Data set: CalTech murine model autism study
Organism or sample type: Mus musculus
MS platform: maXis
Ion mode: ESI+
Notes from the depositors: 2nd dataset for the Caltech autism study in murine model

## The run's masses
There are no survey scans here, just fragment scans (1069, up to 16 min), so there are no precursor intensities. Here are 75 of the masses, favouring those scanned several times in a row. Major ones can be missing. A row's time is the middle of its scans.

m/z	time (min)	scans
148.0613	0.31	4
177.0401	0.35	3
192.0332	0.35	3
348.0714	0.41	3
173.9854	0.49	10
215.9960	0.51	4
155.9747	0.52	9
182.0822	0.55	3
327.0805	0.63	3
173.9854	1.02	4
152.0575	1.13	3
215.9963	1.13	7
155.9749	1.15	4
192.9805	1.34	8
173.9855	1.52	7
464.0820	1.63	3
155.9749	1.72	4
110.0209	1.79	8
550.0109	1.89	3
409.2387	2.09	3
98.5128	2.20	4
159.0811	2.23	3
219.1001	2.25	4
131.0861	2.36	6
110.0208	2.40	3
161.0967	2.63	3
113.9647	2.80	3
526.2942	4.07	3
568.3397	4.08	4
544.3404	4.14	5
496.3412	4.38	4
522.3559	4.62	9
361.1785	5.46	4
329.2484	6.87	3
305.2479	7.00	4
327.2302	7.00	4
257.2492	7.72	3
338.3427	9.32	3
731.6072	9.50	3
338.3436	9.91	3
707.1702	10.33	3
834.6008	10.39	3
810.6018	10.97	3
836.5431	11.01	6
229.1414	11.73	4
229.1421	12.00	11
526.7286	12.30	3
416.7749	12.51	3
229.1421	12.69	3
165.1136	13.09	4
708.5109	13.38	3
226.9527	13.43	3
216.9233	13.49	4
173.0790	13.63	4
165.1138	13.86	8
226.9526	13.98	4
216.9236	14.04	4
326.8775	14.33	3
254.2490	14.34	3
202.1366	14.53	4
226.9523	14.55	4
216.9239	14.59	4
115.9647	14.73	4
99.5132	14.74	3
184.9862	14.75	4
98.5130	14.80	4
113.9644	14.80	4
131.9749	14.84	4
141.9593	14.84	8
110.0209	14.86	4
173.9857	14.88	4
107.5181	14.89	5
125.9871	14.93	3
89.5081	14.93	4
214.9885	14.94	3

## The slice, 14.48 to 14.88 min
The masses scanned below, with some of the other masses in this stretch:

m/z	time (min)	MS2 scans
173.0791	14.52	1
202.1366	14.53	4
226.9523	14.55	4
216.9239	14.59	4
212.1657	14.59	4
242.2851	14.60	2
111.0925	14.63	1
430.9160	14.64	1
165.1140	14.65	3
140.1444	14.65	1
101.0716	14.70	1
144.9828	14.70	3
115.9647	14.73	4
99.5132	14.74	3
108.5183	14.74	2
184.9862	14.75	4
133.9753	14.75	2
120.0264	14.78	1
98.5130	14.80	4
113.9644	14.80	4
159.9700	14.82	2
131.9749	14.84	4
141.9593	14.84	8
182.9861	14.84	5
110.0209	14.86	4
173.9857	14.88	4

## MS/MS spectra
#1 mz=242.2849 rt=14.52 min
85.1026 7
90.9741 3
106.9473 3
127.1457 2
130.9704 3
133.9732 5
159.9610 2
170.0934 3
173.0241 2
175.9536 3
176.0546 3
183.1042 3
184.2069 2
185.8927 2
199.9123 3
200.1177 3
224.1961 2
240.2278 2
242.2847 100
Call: Tentative composition C16H36N+.

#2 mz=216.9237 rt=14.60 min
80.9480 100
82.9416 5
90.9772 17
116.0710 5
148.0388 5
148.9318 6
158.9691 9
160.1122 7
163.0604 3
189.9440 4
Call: Reads as salt cluster ion (C2O2ClF3Na3+). Confidence 0.97.

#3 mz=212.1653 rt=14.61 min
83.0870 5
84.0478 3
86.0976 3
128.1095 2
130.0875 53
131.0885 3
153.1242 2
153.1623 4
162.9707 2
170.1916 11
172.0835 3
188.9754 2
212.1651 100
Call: Composition C12H22NO2+; not identified further. This scan alone may not settle the call.

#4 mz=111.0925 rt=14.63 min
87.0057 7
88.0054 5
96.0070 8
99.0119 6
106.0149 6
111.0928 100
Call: Tentative composition C6H11N2+. This scan alone may not settle the call.

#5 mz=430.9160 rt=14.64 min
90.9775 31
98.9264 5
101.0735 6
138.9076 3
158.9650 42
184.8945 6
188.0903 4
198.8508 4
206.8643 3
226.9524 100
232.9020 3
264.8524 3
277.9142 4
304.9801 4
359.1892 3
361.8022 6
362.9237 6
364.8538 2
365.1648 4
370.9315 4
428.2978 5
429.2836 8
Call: Reads as salt cluster ion. Confidence 0.80.

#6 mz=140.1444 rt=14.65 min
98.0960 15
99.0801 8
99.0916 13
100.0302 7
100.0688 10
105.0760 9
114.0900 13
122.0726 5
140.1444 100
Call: Tentative composition C9H18N+. This scan alone may not settle the call.

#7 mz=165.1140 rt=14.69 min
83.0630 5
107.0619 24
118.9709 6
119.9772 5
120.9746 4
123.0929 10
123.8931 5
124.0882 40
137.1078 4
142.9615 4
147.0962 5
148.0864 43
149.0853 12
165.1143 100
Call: Composition C8H13N4+; not identified further. This scan alone may not settle the call.

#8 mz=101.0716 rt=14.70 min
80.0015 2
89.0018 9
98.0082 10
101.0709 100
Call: Tentative composition C4H9N2O+. This scan alone may not settle the call.

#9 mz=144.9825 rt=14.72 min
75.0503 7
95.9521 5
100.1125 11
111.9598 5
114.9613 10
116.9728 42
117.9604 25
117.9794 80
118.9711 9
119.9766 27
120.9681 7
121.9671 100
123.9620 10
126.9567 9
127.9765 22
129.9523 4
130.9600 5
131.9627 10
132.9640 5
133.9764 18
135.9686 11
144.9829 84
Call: Reads as inorganic or metal-containing ion. Confidence 0.80.

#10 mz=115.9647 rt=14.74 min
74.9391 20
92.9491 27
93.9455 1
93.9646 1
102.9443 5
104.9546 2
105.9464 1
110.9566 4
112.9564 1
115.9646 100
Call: Reads as inorganic or metal-containing ion. Confidence 0.80.

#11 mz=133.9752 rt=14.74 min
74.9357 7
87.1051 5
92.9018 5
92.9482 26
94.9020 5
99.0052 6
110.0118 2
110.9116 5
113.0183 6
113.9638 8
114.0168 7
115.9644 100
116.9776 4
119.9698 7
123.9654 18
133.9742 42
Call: Reads as inorganic or metal-containing ion. Confidence 0.80.

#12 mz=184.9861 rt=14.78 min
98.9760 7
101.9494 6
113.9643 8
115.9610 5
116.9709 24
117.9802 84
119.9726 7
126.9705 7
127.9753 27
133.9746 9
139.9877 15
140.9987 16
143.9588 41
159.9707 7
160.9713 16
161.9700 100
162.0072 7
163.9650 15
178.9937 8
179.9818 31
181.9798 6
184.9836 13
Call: Reads as inorganic or metal-containing ion. Confidence 0.80.

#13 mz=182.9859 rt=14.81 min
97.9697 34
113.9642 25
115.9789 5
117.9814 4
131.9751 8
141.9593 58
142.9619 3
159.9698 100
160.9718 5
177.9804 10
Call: Reads as inorganic or metal-containing ion. Confidence 0.80.

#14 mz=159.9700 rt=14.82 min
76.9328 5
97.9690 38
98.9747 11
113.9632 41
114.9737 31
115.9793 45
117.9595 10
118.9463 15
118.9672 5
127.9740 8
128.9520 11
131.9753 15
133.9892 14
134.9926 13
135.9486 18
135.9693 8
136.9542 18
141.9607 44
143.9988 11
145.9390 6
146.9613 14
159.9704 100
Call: Tentative composition C4H2NO4S+.

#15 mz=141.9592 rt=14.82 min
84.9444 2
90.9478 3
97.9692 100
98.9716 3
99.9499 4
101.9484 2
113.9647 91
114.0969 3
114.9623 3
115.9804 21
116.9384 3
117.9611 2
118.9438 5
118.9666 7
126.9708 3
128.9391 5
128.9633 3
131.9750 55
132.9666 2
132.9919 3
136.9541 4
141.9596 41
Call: Reads as inorganic or metal-containing ion. Confidence 0.80.

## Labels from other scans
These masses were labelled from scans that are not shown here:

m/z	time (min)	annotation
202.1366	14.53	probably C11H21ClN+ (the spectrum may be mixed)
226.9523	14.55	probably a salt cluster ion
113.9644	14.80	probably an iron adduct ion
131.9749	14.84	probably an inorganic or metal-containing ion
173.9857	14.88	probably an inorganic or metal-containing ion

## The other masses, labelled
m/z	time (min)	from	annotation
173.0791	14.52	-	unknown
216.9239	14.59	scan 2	probably a salt cluster ion
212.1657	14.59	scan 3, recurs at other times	probably C12H22NO2+ (perhaps background, or a peak's tail)
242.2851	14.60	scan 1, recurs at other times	tentatively C16H36N+ (perhaps background, or a peak's tail)
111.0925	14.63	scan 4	tentatively C6H11N2+
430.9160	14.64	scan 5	probably a salt cluster ion
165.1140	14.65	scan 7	probably C8H13N4+
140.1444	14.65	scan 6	tentatively C9H18N+
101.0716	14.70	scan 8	tentatively C4H9N2O+
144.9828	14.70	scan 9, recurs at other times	probably an inorganic or metal-containing ion (perhaps background, or a peak's tail)
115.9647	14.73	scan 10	probably an inorganic or metal-containing ion
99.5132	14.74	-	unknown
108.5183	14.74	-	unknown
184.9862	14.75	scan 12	probably an inorganic or metal-containing ion
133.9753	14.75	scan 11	probably an inorganic or metal-containing ion
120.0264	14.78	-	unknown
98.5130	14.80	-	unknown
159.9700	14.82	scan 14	tentatively C4H2NO4S+
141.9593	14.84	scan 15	probably an inorganic or metal-containing ion
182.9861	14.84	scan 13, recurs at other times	probably an inorganic or metal-containing ion (perhaps background, or a peak's tail)
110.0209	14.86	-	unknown